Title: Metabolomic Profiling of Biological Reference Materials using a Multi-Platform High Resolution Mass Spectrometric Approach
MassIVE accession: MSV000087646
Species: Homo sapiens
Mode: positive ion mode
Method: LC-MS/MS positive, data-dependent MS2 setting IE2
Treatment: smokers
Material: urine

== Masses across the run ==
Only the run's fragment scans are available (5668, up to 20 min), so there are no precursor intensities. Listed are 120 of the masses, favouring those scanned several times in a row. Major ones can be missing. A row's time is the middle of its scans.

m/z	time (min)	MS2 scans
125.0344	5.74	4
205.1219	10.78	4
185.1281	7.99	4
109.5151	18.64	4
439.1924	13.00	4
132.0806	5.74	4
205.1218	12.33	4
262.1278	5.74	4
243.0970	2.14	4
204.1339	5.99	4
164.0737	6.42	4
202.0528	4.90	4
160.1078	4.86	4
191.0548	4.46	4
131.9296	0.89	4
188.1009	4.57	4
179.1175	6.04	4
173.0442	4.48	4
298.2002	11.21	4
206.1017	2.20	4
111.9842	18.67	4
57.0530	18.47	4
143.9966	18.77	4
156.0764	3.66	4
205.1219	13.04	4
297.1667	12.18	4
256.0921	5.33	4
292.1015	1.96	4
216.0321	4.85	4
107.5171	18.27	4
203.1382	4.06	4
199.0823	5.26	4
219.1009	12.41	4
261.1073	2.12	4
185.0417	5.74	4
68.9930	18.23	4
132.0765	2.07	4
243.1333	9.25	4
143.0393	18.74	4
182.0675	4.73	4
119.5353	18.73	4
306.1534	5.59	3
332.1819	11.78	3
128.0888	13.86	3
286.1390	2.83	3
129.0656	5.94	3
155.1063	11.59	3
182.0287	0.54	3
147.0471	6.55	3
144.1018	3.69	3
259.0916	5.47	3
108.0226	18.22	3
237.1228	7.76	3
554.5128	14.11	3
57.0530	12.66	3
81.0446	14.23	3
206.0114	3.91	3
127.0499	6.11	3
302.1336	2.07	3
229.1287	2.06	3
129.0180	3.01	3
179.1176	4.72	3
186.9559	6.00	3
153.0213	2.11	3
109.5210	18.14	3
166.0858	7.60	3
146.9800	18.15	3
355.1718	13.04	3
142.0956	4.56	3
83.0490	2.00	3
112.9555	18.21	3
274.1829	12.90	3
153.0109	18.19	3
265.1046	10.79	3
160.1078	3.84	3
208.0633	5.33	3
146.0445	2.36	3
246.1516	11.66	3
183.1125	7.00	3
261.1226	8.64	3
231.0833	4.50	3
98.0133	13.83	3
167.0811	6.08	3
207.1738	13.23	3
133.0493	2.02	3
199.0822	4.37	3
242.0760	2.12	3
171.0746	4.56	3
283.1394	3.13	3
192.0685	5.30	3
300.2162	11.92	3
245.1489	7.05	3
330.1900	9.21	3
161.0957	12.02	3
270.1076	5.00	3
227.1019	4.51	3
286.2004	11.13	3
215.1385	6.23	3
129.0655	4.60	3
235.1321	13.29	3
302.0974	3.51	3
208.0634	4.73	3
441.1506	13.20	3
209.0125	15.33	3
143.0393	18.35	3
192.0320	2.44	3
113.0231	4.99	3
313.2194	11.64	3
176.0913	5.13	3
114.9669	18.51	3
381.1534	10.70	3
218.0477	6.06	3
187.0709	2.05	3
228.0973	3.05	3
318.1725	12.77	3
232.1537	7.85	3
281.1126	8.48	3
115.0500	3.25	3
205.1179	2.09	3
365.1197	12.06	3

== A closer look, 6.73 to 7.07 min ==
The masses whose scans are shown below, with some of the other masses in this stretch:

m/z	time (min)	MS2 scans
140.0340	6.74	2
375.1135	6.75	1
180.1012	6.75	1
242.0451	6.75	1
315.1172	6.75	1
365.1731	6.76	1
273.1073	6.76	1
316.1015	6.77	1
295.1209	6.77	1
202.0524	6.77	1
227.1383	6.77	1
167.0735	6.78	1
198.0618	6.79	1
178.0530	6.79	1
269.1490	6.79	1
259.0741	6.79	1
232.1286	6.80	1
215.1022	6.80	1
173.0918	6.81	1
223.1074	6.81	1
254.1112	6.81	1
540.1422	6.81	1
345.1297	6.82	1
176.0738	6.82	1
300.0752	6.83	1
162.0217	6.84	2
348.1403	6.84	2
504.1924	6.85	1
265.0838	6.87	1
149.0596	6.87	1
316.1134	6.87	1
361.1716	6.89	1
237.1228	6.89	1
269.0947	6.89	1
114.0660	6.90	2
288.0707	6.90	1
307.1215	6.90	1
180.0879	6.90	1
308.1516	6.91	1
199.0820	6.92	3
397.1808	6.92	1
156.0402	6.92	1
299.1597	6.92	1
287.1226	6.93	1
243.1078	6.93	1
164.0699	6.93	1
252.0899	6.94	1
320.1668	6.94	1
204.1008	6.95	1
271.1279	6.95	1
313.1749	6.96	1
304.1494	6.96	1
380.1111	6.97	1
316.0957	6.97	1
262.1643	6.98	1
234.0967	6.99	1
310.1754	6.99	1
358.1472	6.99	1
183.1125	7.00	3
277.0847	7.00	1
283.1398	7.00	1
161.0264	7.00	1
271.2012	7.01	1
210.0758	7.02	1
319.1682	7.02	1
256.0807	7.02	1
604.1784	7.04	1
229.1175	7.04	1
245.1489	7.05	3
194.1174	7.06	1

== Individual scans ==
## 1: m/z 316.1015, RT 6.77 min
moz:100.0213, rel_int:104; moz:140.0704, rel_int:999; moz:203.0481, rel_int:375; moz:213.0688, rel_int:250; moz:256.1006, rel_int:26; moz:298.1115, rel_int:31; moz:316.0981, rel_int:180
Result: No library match. No confident formula. Precursor loses C6H8O6 to 140.0704. Small ions: 140.0704 C7H10NO2+.

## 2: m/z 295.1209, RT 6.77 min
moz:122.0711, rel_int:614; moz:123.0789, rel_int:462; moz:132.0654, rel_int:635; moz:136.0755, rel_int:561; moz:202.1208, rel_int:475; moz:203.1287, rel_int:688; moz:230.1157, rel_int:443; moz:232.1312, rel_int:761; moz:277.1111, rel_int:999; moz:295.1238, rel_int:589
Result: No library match. Ranked ion formulas (unconfirmed): C13H19N4O2S+ 0.44. Precursor loses H2O to 277.1111. Small ions: 136.0755 C8H10NO+, 122.0711 C6H8N3+. Possible markers: 136.0755 (tyrosine immonium).

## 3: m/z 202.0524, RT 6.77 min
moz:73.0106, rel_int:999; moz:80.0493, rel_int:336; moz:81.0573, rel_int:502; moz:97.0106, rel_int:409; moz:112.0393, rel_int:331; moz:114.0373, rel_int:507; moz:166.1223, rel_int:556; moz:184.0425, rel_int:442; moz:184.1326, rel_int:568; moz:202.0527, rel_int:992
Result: Ion formula probably C8H12NO3S+. This spectrum alone may not be enough to confirm it. Confidence 0.55.
Fragment ions:
  202.0527: C8H12NO3S+ precursor
  184.0425: C8H10NO2S+ (loss of H2O)
  114.0373: C5H8NS+ (loss of C3H4O3)
  112.0393: C5H6NO2+ (loss of C3H6OS)
  97.0106: C5H5S+ (loss of C3H7NO3)
  80.0493: C5H6N+ (loss of C3H6O3S)
  73.0106: C3H5S+ (loss of C5H7NO3)

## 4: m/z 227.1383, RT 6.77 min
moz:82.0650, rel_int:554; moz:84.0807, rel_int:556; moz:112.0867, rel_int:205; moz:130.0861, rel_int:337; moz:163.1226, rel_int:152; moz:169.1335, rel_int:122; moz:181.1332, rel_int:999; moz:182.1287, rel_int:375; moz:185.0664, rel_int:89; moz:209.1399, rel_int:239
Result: Ion C11H19N2O3+, likely [M+H]+ of C11H18N2O3; structure open. Confidence 0.87. Likely class: Carboxylic acids and derivatives.
Possible structures for C11H18N2O3 [M+H]+ (probability):
  2-amino-6-(pent-4-ynoylamino)hexanoic acid, C#CCCC(=O)NCCCCC(N)C(=O)O 0.15
  6-amino-2-(furan-2-ylmethylamino)hexanoic acid, NCCCCC(NCc1ccco1)C(=O)O 0.14
  2-amino-6-(furan-2-ylmethylamino)hexanoic acid, NC(CCCCNCc1ccco1)C(=O)O 0.08
  N6-(1-Methylcycloprop-2-enecarboxamido)lysine (CpK), CC1(C(=O)NCCCCC(N)C(=O)O)C=C1 0.06
  none of these 0.57
Fragment ions:
  181.1332: C10H17N2O+ (loss of CH2O2)
  169.1335: C9H17N2O+ (loss of C2H2O2)
  163.1226: C10H15N2+ (loss of CH2O2 + H2O)
  130.0861: C6H12NO2+ (loss of C5H7NO)
  84.0807: C5H10N+ (loss of C6H9NO3)
  82.0650: C5H8N+ (loss of C6H11NO3)

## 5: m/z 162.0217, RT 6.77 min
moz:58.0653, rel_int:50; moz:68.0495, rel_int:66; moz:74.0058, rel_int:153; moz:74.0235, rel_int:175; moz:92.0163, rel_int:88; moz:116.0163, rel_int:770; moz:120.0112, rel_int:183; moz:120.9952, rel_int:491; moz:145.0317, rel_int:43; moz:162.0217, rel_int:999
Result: Composition C5H8NO3S+; not identified further. Confidence 1.00.
Fragment ions:
  162.0217: C5H8NO3S+ precursor
  120.9952: C3H5O3S+ (loss of C2H3N)
  120.0112: C3H6NO2S+ (loss of C2H2O)
  116.0163: C4H6NOS+ (loss of CH2O2)
  92.0163: C2H6NOS+ (loss of C3H2O2)
  74.0235: C2H4NO2+ (loss of C3H4OS)
  74.0058: C2H4NS+ (loss of C3H4O3)
  68.0495: C4H6N+ (loss of CH2O3S)
  58.0653: C3H8N+ (loss of C2O3S)

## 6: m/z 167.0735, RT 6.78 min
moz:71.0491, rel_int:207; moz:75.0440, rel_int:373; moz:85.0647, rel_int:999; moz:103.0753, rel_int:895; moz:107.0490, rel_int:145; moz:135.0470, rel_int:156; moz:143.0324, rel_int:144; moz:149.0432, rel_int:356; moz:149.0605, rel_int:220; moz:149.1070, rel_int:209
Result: Ion formula probably C6H15O3S+. Confidence 0.61.
Fragment ions:
  135.0470: C5H11O2S+ (loss of CH4O)
  103.0753: C5H11O2+ (loss of CH4OS)
  85.0647: C5H9O+
  75.0440: C3H7O2+ (loss of C3H8OS)
  71.0491: C4H7O+

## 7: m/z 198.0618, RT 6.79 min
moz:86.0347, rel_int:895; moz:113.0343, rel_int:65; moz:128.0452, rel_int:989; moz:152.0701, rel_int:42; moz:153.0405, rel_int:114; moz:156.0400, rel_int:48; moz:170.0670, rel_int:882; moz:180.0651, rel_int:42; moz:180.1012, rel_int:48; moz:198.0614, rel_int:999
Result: Ion C6H8N5O3+, likely [M+H]+ of C6H7N5O3; structure open. Confidence 0.95.
Fragment ions:
  198.0614: C6H8N5O3+ precursor
  170.0670: C5H8N5O2+ (loss of CO)
  156.0400: C5H6N3O3+ (loss of CH2N2)
  153.0405: C5H5N4O2+ (loss of CH3NO)
  128.0452: C4H6N3O2+ (loss of C2H2N2O)
  113.0343: C4H5N2O2+ (loss of C2H3N3O)

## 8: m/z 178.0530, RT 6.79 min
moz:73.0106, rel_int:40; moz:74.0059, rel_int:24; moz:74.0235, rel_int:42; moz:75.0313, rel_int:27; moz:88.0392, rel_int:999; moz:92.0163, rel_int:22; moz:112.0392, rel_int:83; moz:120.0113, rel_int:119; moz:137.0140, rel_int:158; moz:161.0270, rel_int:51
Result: Putatively 2-amino-3-prop-2-enylsulfinylpropanoic acid (C6H11NO3S, [M+H]+): C=CCS(=O)CC(N)C(=O)O. (Organic acids and derivatives / Carboxylic acids and derivatives).
Fragment ions:
  161.0270: C6H9O3S+ (loss of NH3)
  120.0113: C3H6NO2S+ (loss of C3H6O)
  92.0163: C2H6NOS+ (loss of C4H6O2)
  88.0392: C3H6NO2+ (loss of C3H6OS)
  74.0235: C2H4NO2+ (loss of C4H8OS)
  74.0059: C2H4NS+ (loss of C4H8O3)
  73.0106: C3H5S+ (loss of C3H7NO3)

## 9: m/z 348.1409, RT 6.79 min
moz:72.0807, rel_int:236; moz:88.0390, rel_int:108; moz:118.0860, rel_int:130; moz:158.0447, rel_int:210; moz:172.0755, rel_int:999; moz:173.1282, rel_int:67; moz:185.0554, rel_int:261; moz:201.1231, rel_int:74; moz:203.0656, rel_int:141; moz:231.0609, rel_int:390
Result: Ion formula probably C13H22N3O8+. A better scan would help confirm this. Confidence 0.64.
Possible structures for C13H21N3O8 [M+H]+ (probability):
  Asp-Asp-Val, CC(C)C(NC(=O)C(CC(=O)O)NC(=O)C(N)CC(=O)O)C(=O)O 0.25
  none of these 0.75
Fragment ions:
  231.0609: C8H11N2O6+ (loss of C5H11NO2)
  203.0656: C7H11N2O5+ (loss of C6H11NO3)
  201.1231: C9H17N2O3+ (loss of C4H5NO5)
  185.0554: C7H9N2O4+ (loss of C6H13NO4)
  173.1282: C8H17N2O2+ (loss of C5H5NO6)
  172.0755: C11H10NO+
  158.0447: C6H8NO4+ (loss of C7H14N2O4)
  118.0860: C5H12NO2+
  88.0390: C3H6NO2+
  72.0807: C4H10N+

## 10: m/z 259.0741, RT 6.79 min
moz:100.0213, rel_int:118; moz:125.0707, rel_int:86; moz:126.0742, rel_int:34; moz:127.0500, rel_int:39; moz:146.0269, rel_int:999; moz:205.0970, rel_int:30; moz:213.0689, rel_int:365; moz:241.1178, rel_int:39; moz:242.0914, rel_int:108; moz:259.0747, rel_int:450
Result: Ion formula probably C10H15N2O4S+. Confidence 0.78.
Fragment ions:
  259.0747: C10H15N2O4S+ precursor
  213.0689: C9H13N2O2S+ (loss of CH2O2)
  146.0269: C5H8NO2S+ (loss of C5H7NO2)
  125.0707: C6H9N2O+ (loss of C4H6O3S)
  100.0213: C4H6NS+ (loss of C6H9NO4)

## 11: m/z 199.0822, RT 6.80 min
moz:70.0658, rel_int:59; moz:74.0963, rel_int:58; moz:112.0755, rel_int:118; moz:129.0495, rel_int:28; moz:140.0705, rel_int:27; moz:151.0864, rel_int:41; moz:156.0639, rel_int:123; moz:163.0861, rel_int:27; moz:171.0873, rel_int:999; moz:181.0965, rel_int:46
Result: Ion C7H11N4O3+, likely [M+H]+ of C7H10N4O3; structure open. Confidence 0.96. Likely class: Diazines.
Possible structures for C7H10N4O3 [M+H]+ (probability):
  6-Amino-5-(N-methylformylamino)-1-methyluracil, CN(C=O)c1c(N)n(C)c(=O)[nH]c1=O 0.22
  none of these 0.78
Fragment ions:
  171.0873: C6H11N4O2+ (loss of CO)
  156.0639: C5H8N4O2+•
  112.0755: C6H10NO+ (loss of CHN3O2)
  70.0658: C4H8N+ (loss of C3H3N3O3)

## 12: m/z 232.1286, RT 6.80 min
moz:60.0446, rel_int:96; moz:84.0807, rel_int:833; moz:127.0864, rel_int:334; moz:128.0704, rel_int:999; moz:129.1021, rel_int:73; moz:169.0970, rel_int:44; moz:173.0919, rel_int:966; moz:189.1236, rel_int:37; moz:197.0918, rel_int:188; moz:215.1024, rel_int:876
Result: Composition C9H18N3O4+; not identified further. Confidence 1.00. Likely class: Carboxylic acids and derivatives.
Fragment ions:
  215.1024: C9H15N2O4+ (loss of NH3)
  197.0918: C9H13N2O3+ (loss of H2O + NH3)
  173.0919: C7H13N2O3+ (loss of C2H5NO)
  169.0970: C8H13N2O2+ (loss of CH5NO2)
  129.1021: C6H13N2O+ (loss of C3H5NO3)
  128.0704: C6H10NO2+ (loss of C3H8N2O2)
  127.0864: C6H11N2O+ (loss of C3H7NO3)
  84.0807: C5H10N+ (loss of C4H8N2O4)
  60.0446: C2H6NO+ (loss of C7H12N2O3)

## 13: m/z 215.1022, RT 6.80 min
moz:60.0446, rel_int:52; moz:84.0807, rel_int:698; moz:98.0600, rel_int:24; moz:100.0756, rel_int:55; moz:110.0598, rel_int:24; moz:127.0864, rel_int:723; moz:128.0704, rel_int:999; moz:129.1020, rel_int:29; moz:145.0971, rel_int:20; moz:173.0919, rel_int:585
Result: Composition C9H15N2O4+; not identified further. Confidence 1.00. Likely class: Carboxylic acids and derivatives.
Fragment ions:
  173.0919: C7H13N2O3+ (loss of C2H2O)
  128.0704: C6H10NO2+ (loss of C3H5NO2)
  127.0864: C6H11N2O+ (loss of C3H4O3)
  100.0756: C5H10NO+ (loss of C4H5NO3)
  84.0807: C5H10N+ (loss of C4H5NO4)
  60.0446: C2H6NO+ (loss of C7H9NO3)

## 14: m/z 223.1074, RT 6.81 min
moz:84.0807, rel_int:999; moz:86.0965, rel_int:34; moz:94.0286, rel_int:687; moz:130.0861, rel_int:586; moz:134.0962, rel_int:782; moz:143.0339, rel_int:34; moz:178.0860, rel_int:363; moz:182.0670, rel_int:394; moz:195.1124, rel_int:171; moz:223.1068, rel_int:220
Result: Composition C11H15N2O3+; not identified further. Confidence 0.99. Likely class: Carboxylic acids and derivatives.
Fragment ions:
  223.1068: C11H15N2O3+ precursor
  195.1124: C10H15N2O2+ (loss of CO)
  178.0860: C10H12NO2+ (loss of CH3NO)
  134.0962: C9H12N+ (loss of C2H3NO3)
  130.0861: C6H12NO2+ (loss of C5H3NO)
  94.0286: C5H4NO+ (loss of C6H11NO2)
  84.0807: C5H10N+ (loss of C6H5NO3)

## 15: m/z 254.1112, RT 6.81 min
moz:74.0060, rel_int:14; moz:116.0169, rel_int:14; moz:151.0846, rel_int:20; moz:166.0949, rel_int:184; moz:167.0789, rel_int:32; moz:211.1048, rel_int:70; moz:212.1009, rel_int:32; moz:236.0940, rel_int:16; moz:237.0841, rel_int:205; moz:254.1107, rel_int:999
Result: [M+Na]+ of C9H17N3O4, probably N-acetylhomocitrulline, CC(=O)NC(CCCCNC(N)=O)C(=O)O. Confidence 0.70.
Possible structures for C9H17N3O4 [M+Na]+ (probability):
  N-acetylhomocitrulline, CC(=O)NC(CCCCNC(N)=O)C(=O)O 0.70
  none of these 0.30
Fragment ions:
  254.1107: C9H17N3NaO4+ precursor
  237.0841: C9H14N2NaO4+ (loss of NH3)
  212.1009: C7H15N3NaO3+ (loss of C2H2O)
  211.1048: C8H16N2NaO3+ (loss of HNCO)
  167.0789: C6H12N2NaO2+ (loss of C3H5NO2)
  166.0949: C6H13N3NaO+ (loss of C3H4O3)
  151.0846: C6H12N2NaO+ (loss of C3H5NO3)

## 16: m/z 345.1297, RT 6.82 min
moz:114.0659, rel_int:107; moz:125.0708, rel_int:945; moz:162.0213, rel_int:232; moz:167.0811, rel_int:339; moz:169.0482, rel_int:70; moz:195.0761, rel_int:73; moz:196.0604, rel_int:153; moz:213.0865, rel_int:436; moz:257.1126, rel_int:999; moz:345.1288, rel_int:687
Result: Composition C14H21N2O8+; not identified further. Confidence 0.94.
Fragment ions:
  345.1288: C14H21N2O8+ precursor
  257.1126: C11H17N2O5+ (loss of C3H4O3)
  213.0865: C9H13N2O4+ (loss of C5H8O4)
  196.0604: C9H10NO4+ (loss of C5H11NO4)
  195.0761: C9H11N2O3+ (loss of C5H10O5)
  167.0811: C8H11N2O2+ (loss of C6H10O6)
  125.0708: C6H9N2O+

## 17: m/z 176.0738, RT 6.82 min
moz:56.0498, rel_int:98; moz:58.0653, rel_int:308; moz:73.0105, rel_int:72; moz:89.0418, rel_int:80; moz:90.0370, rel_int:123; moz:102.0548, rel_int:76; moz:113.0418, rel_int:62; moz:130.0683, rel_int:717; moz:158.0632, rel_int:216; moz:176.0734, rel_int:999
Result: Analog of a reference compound (CC(O)CNC(CCS)C(=O)O); mass difference -18.0106, -H2O. 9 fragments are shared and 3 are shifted. That gives C7H14NO2S+. The formula is firmer than the structure.
Fragment ions:
  176.0734: C7H14NO2S+ precursor
  158.0632: C7H12NOS+ (loss of H2O)
  130.0683: C6H12NS+ (loss of CH2O2)
  113.0418: C6H9S+ (loss of CH5NO2)
  102.0548: C4H8NO2+ (loss of C3H6S)
  90.0370: C3H8NS+ (loss of C4H6O2)
  89.0418: C4H9S+ (loss of C3H5NO2)
  73.0105: C3H5S+ (loss of C4H9NO2)
  58.0653: C3H8N+ (loss of C4H6O2S)
  56.0498: C3H6N+ (loss of C4H8O2S)

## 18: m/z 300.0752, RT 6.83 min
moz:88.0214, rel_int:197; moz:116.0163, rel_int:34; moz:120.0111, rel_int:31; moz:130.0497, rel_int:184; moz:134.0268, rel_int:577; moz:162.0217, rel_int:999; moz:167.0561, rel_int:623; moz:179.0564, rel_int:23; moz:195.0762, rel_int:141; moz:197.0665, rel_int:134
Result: Ion formula probably C10H14N5O4S+. Confidence 0.54.
Fragment ions:
  197.0665: C7H9N4O3+ (loss of C3H5NOS)
  195.0762: C9H11N2O3+ (loss of CH3N3OS)
  167.0561: C6H7N4O2+ (loss of C4H7NO2S)
  162.0217: C5H8NO3S+ (loss of C5H6N4O)
  134.0268: C4H8NO2S+ (loss of C6H6N4O2)
  130.0497: C5H8NO3+ (loss of C5H6N4OS)
  88.0214: C3H6NS+

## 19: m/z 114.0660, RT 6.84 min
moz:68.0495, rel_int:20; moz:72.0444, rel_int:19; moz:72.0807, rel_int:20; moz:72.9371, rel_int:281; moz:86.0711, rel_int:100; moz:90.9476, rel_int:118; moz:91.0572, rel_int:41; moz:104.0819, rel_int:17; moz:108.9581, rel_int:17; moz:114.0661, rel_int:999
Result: Composition C4H8N3O+; not identified further. May be an in-source fragment.

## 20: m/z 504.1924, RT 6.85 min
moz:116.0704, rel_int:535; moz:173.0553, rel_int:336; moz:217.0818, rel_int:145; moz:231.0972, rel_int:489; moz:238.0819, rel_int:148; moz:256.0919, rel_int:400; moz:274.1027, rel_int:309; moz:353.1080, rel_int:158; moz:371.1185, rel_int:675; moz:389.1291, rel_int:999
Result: Ion C19H30N5O11+, likely [M+H]+ of C19H29N5O11; structure open. Confidence 1.00. Likely class: Polypeptides.
Possible structures for C19H29N5O11 [M+H]+ (probability):
  CC(O)C(NC(=O)CNC(=O)C(N)CC(=O)O)C(=O)NC(CC(=O)O)C(=O)N1CCCC1C(=O)O (in silico) 0.10
  none of these 0.90
Fragment ions:
  389.1291: C14H21N4O9+ (loss of C5H9NO2)
  371.1185: C14H19N4O8+ (loss of C5H11NO3)
  274.1027: C10H16N3O6+
  256.0919: C10H14N3O5+
  238.0819: C10H12N3O4+
  231.0972: C9H15N2O5+
  217.0818: C8H13N2O5+
  173.0553: C6H9N2O4+
  116.0704: C5H10NO2+

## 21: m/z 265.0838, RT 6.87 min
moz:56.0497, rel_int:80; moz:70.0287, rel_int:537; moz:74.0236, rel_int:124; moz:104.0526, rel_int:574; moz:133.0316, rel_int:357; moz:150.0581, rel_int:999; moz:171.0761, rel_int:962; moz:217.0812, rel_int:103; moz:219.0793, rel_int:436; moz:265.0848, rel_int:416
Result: [M+H]+ of C9H16N2O5S, probably CSCCC(NC(=O)CC(N)C(=O)O)C(=O)O. Confidence 0.79.
Possible structures for C9H16N2O5S [M+H]+ (probability):
  CSCCC(NC(=O)CC(N)C(=O)O)C(=O)O 0.79
  none of these 0.21
Fragment ions:
  265.0848: C9H17N2O5S+ precursor
  219.0793: C8H15N2O3S+ (loss of CH2O2)
  217.0812: C8H13N2O5+ (loss of CH4S)
  171.0761: C7H11N2O3+ (loss of C2H6O2S)
  150.0581: C5H12NO2S+ (*NC(CCSC)C(=O)O)
  133.0316: C5H9O2S+ (*C(CCSC)C(=O)O)
  104.0526: C4H10NS+ (loss of C5H7NO5)
  74.0236: C2H4NO2+ (loss of C7H13NO3S)
  70.0287: C3H4NO+ (loss of C6H13NO4S)
  56.0497: C3H6N+

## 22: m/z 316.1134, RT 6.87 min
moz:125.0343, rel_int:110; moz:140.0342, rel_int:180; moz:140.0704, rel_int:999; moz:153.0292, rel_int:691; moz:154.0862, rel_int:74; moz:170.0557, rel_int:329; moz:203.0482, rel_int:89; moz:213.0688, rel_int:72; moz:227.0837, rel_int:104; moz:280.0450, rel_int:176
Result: Ion C12H18N3O7+, likely [M+H]+ of C12H17N3O7; structure open. Confidence 0.73. Likely class: Pyrimidine nucleosides. A better scan would help confirm this.
Possible structures for C12H17N3O7 [M+H]+ (probability):
  COC1C(O)C(CO)OC1n1cc(CC(N)=O)c(=O)[nH]c1=O 0.32
  CC1(O)C(O)C(CO)OC1n1cc(CC(N)=O)c(=O)[nH]c1=O 0.11
  none of these 0.57
Fragment ions:
  170.0557: C6H8N3O3+ (loss of C6H10O4)
  154.0862: C8H12NO2+ (loss of C4H6N2O5)
  153.0292: C6H5N2O3+ (loss of C6H13NO4)
  140.0704: C7H10NO2+ (loss of C5H8N2O5)
  140.0342: C6H6NO3+ (loss of C6H12N2O4)
  125.0343: C5H5N2O2+ (loss of C7H13NO5)

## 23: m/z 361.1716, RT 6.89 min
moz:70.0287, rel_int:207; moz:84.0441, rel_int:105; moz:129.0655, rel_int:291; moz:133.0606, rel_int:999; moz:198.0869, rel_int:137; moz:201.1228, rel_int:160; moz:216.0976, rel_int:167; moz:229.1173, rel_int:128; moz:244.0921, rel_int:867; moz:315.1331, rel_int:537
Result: Ion C14H25N4O7+, likely [M+H]+ of C14H24N4O7; structure open. Confidence 0.89.
Fragment ions:
  244.0921: C9H14N3O5+ (loss of C5H11NO2)
  229.1173: C10H17N2O4+ (loss of C4H8N2O3)
  216.0976: C8H14N3O4+ (loss of C6H11NO3)
  201.1228: C9H17N2O3+ (loss of C5H8N2O4)
  198.0869: C8H12N3O3+ (loss of C6H13NO4)
  133.0606: C4H9N2O3+
  129.0655: C5H9N2O2+
  84.0441: C4H6NO+
  70.0287: C3H4NO+

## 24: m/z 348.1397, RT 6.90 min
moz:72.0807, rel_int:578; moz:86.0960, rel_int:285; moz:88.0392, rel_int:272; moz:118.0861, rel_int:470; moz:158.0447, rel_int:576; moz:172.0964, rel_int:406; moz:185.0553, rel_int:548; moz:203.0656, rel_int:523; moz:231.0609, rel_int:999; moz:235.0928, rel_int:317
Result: Ion C13H22N3O8+, likely [M+H]+ of C13H21N3O8; structure open. Confidence 0.96.
Possible structures for C13H21N3O8 [M+H]+ (probability):
  Asp-Asp-Val, CC(C)C(NC(=O)C(CC(=O)O)NC(=O)C(N)CC(=O)O)C(=O)O 0.47
  none of these 0.53
Fragment ions:
  235.0928: C8H15N2O6+ (loss of C5H7NO2)
  231.0609: C8H11N2O6+ (loss of C5H11NO2)
  203.0656: C7H11N2O5+ (loss of C6H11NO3)
  185.0553: C7H9N2O4+ (loss of C6H13NO4)
  172.0964: C8H14NO3+ (loss of C5H8N2O5)
  158.0447: C6H8NO4+ (loss of C7H14N2O4)
  118.0861: C5H12NO2+
  88.0392: C3H6NO2+
  86.0960: C5H12N+
  72.0807: C4H10N+

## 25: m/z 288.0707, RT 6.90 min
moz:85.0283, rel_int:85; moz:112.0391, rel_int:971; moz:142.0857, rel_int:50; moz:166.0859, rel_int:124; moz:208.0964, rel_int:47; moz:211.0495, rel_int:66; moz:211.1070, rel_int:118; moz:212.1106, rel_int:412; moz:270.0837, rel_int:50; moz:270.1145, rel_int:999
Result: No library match. No confident formula. Precursor loses C6H8O6 to 112.0391. Small ions: 142.0857 C7H12NO2+, 112.0391 C5H6NO2+, 85.0283 C4H5O2+.

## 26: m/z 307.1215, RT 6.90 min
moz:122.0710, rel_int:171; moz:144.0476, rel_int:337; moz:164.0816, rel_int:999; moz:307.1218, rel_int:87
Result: Ion C14H19N4O2S+, likely [M]+ of C14H19N4O2S; structure open. Confidence 0.99. Likely class: Diazines.
Possible structures for C14H19N4O2S [M]+ (probability):
  CC(=O)Nc1nc(C)ncc1C[n+]1csc(CCO)c1C (in silico) 0.20
  CC(=O)OCCc1sc[n+](Cc2cnc(C)nc2N)c1C 0.09
  CC(=O)Nc1ccc(C[n+]2csc(CCO)c2C)c(N)n1 0.03
  none of these 0.68
Fragment ions:
  307.1218: C14H19N4O2S+ precursor
  164.0816: C8H10N3O+ (loss of C6H9NOS)
  144.0476: C6H10NOS+ (loss of C8H9N3O)
  122.0710: C6H8N3+ (loss of C8H11NO2S)

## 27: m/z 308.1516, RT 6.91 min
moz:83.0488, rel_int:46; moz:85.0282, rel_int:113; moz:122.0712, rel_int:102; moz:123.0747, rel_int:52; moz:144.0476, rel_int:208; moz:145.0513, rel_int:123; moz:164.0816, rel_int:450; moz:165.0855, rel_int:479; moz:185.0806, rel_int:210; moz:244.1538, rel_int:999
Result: Ion C13H26NO5S+, likely [M+H]+ of C13H25NO5S; structure open. A better scan would help confirm this. Confidence 0.70.
Fragment ions:
  244.1538: C12H22NO4+ (loss of CH4OS)
  185.0806: C9H13O4+
  145.0513: C9H7NO+•
  144.0476: C6H10NOS+ (loss of C7H16O4)
  85.0282: C4H5O2+
  83.0488: C5H7O+

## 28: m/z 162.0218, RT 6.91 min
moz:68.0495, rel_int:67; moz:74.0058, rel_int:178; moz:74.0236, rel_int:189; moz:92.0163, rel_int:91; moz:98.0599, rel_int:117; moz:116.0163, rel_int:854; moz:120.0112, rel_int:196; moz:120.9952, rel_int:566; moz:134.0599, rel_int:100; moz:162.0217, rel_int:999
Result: Composition C5H8NO3S+; not identified further. Confidence 1.00. Likely class: Carboxylic acids and derivatives.
Fragment ions:
  162.0217: C5H8NO3S+ precursor
  120.9952: C3H5O3S+ (loss of C2H3N)
  120.0112: C3H6NO2S+ (loss of C2H2O)
  116.0163: C4H6NOS+ (loss of CH2O2)
  98.0599: C5H8NO+ (loss of O2S)
  92.0163: C2H6NOS+ (loss of C3H2O2)
  74.0236: C2H4NO2+ (loss of C3H4OS)
  74.0058: C2H4NS+ (loss of C3H4O3)
  68.0495: C4H6N+ (loss of CH2O3S)

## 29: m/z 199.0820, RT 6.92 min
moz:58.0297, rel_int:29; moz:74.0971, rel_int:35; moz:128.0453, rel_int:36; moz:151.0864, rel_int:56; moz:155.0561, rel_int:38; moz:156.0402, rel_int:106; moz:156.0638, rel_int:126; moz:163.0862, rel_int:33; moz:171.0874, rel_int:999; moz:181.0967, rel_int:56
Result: Ion C7H11N4O3+, likely [M+H]+ of C7H10N4O3; structure open. Confidence 0.96. Likely class: Diazines.
Possible structures for C7H10N4O3 [M+H]+ (probability):
  6-Amino-5-(N-methylformylamino)-1-methyluracil, CN(C=O)c1c(N)n(C)c(=O)[nH]c1=O 0.22
  none of these 0.78
Fragment ions:
  171.0874: C6H11N4O2+ (loss of CO)
  156.0638: C5H8N4O2+•
  156.0402: C5H6N3O3+ (loss of C2H5N)

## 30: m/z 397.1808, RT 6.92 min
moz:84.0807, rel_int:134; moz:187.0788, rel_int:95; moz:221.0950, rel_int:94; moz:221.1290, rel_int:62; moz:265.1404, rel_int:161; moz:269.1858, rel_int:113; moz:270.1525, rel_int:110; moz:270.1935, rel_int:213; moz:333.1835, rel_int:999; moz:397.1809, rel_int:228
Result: Ion formula probably C16H33N2O5S2+. Confidence 0.75.
Fragment ions:
  397.1809: C16H33N2O5S2+ precursor
  333.1835: C15H29N2O4S+ (loss of CH4OS)
  270.1525: C14H24NO2S+
  269.1858: C14H25N2O3+
  265.1404: C11H25N2OS2+ (loss of C5H8O4)
  221.0950: C8H17N2O3S+ (loss of C8H16O2S)
  187.0788: C9H15O2S+
  84.0807: C5H10N+

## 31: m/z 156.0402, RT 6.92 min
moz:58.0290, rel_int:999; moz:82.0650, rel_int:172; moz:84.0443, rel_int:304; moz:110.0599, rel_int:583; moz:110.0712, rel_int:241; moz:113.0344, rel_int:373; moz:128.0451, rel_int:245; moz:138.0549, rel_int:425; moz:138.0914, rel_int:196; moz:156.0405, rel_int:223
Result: Ion C5H6N3O3+, likely [M+H]+ of C5H5N3O3; structure open. Confidence 0.82.
Fragment ions:
  156.0405: C5H6N3O3+ precursor
  128.0451: C4H6N3O2+ (loss of CO)
  113.0344: C4H5N2O2+ (loss of HNCO)
  84.0443: C4H6NO+ (loss of CN2O2)
  58.0290: C2H4NO+ (loss of C3H2N2O2)

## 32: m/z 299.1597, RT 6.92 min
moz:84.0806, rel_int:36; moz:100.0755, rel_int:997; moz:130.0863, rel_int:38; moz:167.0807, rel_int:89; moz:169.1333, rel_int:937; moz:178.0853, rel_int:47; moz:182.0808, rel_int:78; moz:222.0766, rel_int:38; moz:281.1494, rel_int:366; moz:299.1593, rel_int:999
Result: Ion formula probably C14H23N2O5+. Confidence 0.63.
Fragment ions:
  299.1593: C14H23N2O5+ precursor
  281.1494: C14H21N2O4+ (loss of H2O)
  182.0808: C9H12NO3+ (loss of C5H11NO2)
  178.0853: C10H12NO2+ (loss of C4H11NO3)
  169.1333: C9H17N2O+ (loss of C5H6O4)
  167.0807: C8H11N2O2+ (loss of C6H12O3)
  100.0755: C5H10NO+ (loss of C9H13NO4)

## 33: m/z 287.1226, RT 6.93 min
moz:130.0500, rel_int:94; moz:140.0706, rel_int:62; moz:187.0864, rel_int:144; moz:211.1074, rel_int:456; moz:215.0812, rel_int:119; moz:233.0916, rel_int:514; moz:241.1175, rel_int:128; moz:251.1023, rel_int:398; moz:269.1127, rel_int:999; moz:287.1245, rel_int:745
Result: Ion formula probably C12H19N2O6+. A better scan would help confirm this. Confidence 0.80.
Fragment ions:
  287.1245: C12H19N2O6+ precursor
  269.1127: C12H17N2O5+ (loss of H2O)
  251.1023: C12H15N2O4+ (loss of 2 H2O)
  241.1175: C11H17N2O4+ (loss of CH2O2)
  233.0916: C12H13N2O3+ (loss of 3 H2O)
  215.0812: C12H11N2O2+
  211.1074: C10H15N2O3+ (loss of C2H4O3)
  187.0864: C11H11N2O+
  140.0706: C7H10NO2+ (loss of C5H9NO4)
  130.0500: C5H8NO3+ (loss of C7H11NO3)

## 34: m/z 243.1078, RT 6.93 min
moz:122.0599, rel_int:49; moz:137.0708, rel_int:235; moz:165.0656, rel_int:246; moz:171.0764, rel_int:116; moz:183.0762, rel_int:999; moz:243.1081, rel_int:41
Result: Ion formula probably C9H15N4O4+. Confidence 0.53.
Fragment ions:
  243.1081: C9H15N4O4+ precursor
  183.0762: C8H11N2O3+ (loss of CH4N2O)
  171.0764: C7H11N2O3+ (loss of C2H4N2O)
  165.0656: C8H9N2O2+ (loss of CH6N2O2)
  137.0708: C7H9N2O+ (loss of C2H6N2O3)
  122.0599: C7H8NO+ (loss of C2H7N3O3)

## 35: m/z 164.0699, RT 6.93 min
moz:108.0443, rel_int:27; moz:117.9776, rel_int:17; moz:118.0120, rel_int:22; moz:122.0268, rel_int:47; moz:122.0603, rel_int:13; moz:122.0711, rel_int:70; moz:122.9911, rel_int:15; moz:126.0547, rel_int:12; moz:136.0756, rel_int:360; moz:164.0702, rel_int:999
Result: Ion C9H10NO2+, likely [M+H]+ of C9H9NO2; structure open. Confidence 0.73.
Possible structures for C9H9NO2 [M+H]+ (probability):
  5-oxo-2,3-dihydro-1H-indolizine-7-carbaldehyde, O=Cc1cc2n(c(=O)c1)CCC2 0.13
  6-acetyl-5-methylpyridine-3-carbaldehyde, CC(=O)c1ncc(C=O)cc1C 0.06
  3,4-dihydro-2H-pyrano[3,2-c]pyridine-8-carbaldehyde, O=Cc1cncc2c1OCCC2 0.05
  none of these 0.76
Fragment ions:
  164.0702: C9H10NO2+ precursor
  136.0756: C8H10NO+ (loss of CO)
  108.0443: C6H6NO+ (loss of C3H4O)

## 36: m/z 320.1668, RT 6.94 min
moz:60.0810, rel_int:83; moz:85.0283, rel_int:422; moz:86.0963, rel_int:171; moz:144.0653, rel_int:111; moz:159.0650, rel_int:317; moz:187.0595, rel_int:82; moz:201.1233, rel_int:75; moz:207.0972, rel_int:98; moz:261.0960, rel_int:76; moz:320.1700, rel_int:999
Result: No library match. No confident formula. Small ions: 86.0963 C5H12N+, 85.0283 C4H5O2+, 60.0810 C3H10N+. Possible markers: 86.0963 (leucine or isoleucine immonium), 85.0283 (the acylcarnitine marker).

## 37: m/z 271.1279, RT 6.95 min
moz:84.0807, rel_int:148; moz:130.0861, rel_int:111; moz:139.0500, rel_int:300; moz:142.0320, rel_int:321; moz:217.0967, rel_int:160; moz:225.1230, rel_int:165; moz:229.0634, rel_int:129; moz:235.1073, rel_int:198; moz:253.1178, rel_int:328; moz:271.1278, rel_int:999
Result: Ion formula probably C12H19N2O5+. Confidence 0.83.
Fragment ions:
  271.1278: C12H19N2O5+ precursor
  253.1178: C12H17N2O4+ (loss of H2O)
  235.1073: C12H15N2O3+ (loss of 2 H2O)
  225.1230: C11H17N2O3+ (loss of CH2O2)
  217.0967: C12H13N2O2+ (loss of 3 H2O)
  139.0500: C6H7N2O2+ (loss of C6H12O3)
  130.0861: C6H12NO2+ (loss of C6H7NO3)
  84.0807: C5H10N+ (loss of C7H9NO5)

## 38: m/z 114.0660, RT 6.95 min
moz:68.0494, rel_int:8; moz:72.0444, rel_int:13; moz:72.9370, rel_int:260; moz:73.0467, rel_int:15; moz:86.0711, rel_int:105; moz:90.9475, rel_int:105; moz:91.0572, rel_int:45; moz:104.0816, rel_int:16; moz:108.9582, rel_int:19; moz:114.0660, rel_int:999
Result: Composition C4H8N3O+; not identified further. May be an in-source fragment.

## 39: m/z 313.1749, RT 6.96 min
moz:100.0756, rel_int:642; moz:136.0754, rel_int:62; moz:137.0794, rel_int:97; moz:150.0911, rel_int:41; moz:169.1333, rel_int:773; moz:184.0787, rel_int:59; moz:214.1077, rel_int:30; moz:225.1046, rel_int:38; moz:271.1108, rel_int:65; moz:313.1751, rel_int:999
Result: Ion formula probably C15H25N2O5+. Confidence 0.69.
Fragment ions:
  313.1751: C15H25N2O5+ precursor
  169.1333: C9H17N2O+ (loss of C6H8O4)
  150.0911: C9H12NO+ (loss of C6H13NO4)
  136.0754: C8H10NO+ (loss of C7H15NO4)
  100.0756: C5H10NO+

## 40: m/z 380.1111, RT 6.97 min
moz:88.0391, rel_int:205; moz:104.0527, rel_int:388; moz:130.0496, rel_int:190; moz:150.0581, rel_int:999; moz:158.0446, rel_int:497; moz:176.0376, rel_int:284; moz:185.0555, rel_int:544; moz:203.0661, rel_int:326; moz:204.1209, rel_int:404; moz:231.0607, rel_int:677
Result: Tentatively Met-Asp-Asp, CSCCC(N)C(=O)NC(CC(=O)O)C(=O)NC(CC(=O)O)C(=O)O or a related isomer (C13H21N3O8S, [M+H]+). Confidence 0.50.
Fragment ions:
  231.0607: C8H11N2O6+ (loss of C5H11NO2S)
  203.0661: C7H11N2O5+ (loss of C6H11NO3S)
  185.0555: C7H9N2O4+ (loss of C6H13NO4S)
  176.0376: C6H10NO3S+
  158.0446: C6H8NO4+
  150.0581: C5H12NO2S+
  130.0496: C5H8NO3+
  104.0527: C4H10NS+
  88.0391: C3H6NO2+

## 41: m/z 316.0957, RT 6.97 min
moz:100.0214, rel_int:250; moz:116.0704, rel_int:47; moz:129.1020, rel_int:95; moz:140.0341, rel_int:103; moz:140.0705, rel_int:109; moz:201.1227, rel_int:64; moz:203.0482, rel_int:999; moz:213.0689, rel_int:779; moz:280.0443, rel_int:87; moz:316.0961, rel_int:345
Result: Ion C12H18N3O5S+, likely [M+H]+ of C12H17N3O5S; structure open. Confidence 0.91. Likely class: Carboxylic acids and derivatives.
Fragment ions:
  316.0961: C12H18N3O5S+ precursor
  213.0689: C9H13N2O2S+ (loss of C3H5NO3)
  203.0482: C7H11N2O3S+ (loss of C5H7NO2)
  201.1227: C9H17N2O3+ (loss of C3HNO2S)
  140.0705: C7H10NO2+ (loss of C5H8N2O3S)
  140.0341: C6H6NO3+ (loss of C6H12N2O2S)
  129.1020: C6H13N2O+ (loss of C6H5NO4S)
  116.0704: C5H10NO2+
  100.0214: C4H6NS+

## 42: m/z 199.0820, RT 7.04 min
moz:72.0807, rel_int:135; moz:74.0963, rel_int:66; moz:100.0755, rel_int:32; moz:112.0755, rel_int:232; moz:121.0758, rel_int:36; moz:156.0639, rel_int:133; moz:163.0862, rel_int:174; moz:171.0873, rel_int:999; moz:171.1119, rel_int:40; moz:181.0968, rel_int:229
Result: Ion C7H11N4O3+, likely [M+H]+ of C7H10N4O3; structure open. Confidence 0.93. Likely class: Diazines.
Possible structures for C7H10N4O3 [M+H]+ (probability):
  6-Amino-5-(N-methylformylamino)-1-methyluracil, CN(C=O)c1c(N)n(C)c(=O)[nH]c1=O 0.22
  none of these 0.78
Fragment ions:
  171.0873: C6H11N4O2+ (loss of CO)
  156.0639: C5H8N4O2+•
  112.0755: C6H10NO+ (loss of CHN3O2)
  72.0807: C4H10N+ (loss of C3HN3O3)

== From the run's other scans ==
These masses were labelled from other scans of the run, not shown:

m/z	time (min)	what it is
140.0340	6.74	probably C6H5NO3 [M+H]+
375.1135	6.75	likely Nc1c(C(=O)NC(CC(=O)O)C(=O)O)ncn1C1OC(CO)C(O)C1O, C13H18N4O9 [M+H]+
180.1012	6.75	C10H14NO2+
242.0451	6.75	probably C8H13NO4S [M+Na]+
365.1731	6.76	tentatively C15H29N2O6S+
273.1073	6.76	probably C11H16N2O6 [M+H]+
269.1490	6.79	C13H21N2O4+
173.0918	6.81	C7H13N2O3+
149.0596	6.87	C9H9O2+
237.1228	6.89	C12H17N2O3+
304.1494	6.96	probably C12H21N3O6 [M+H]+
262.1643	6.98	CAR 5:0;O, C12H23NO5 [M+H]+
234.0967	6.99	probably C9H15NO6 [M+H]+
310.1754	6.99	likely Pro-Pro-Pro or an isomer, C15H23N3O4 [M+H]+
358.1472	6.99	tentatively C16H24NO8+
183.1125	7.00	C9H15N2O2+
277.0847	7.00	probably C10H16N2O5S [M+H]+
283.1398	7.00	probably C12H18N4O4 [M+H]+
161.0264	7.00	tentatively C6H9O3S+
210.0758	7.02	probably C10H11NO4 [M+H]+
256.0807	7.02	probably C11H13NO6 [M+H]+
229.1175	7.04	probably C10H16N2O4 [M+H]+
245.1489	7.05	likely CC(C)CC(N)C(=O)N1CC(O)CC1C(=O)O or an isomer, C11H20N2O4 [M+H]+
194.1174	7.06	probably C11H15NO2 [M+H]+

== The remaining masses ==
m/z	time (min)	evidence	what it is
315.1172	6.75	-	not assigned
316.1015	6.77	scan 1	not assigned
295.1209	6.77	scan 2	not assigned
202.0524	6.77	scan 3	tentatively C8H12NO3S+
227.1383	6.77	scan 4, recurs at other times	probably C11H18N2O3 [M+H]+ (perhaps background, or a peak's tail)
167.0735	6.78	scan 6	tentatively C6H15O3S+
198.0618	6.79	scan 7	probably C6H7N5O3 [M+H]+
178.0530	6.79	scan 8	putatively 2-amino-3-prop-2-enylsulfinylpropanoic acid, C6H11NO3S [M+H]+
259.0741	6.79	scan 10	tentatively C10H15N2O4S+
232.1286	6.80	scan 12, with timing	probably [M+H]+ of the molecule that gives 254.1112 (likely N-acetylhomocitrulline)
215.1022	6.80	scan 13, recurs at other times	C9H15N2O4+ (perhaps background, or a peak's tail)
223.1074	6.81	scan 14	C11H15N2O3+
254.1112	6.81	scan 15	likely N-acetylhomocitrulline, C9H17N3O4 [M+Na]+
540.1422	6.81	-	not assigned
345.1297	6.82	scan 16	C14H21N2O8+
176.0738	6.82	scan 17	C7H14NO2S+
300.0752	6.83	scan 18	tentatively C10H14N5O4S+
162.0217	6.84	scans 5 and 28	C5H8NO3S+
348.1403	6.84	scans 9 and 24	probably C13H21N3O8 [M+H]+
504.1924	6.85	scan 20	probably C19H29N5O11 [M+H]+
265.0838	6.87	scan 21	likely CSCCC(NC(=O)CC(N)C(=O)O)C(=O)O, C9H16N2O5S [M+H]+
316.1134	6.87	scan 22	probably C12H17N3O7 [M+H]+
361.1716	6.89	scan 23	probably C14H24N4O7 [M+H]+
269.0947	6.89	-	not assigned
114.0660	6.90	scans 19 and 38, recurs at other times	probably C4H8N3O+ (perhaps background, or a peak's tail)
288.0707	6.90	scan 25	not assigned
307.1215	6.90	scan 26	probably C14H19N4O2S [M]+
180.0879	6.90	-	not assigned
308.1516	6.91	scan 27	probably C13H25NO5S [M+H]+
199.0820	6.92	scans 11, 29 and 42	probably C7H10N4O3 [M+H]+
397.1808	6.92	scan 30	tentatively C16H33N2O5S2+
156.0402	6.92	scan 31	probably C5H5N3O3 [M+H]+
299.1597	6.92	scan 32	tentatively C14H23N2O5+
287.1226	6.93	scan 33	tentatively C12H19N2O6+
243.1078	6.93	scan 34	tentatively C9H15N4O4+
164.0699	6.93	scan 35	probably C9H9NO2 [M+H]+
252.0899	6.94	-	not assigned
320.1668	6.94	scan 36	not assigned
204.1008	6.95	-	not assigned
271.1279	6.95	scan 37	tentatively C12H19N2O5+
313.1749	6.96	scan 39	tentatively C15H25N2O5+
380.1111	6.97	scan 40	tentatively Met-Asp-Asp or an isomer, C13H21N3O8S [M+H]+
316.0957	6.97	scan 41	probably C12H17N3O5S [M+H]+
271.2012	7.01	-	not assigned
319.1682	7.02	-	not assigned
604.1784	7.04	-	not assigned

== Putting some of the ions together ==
- At 6.81 min, 2 masses probably come from one molecule, likely N-acetylhomocitrulline (C9H17N3O4): 254.1112 [M+Na]+ and 232.1286 [M+H]+.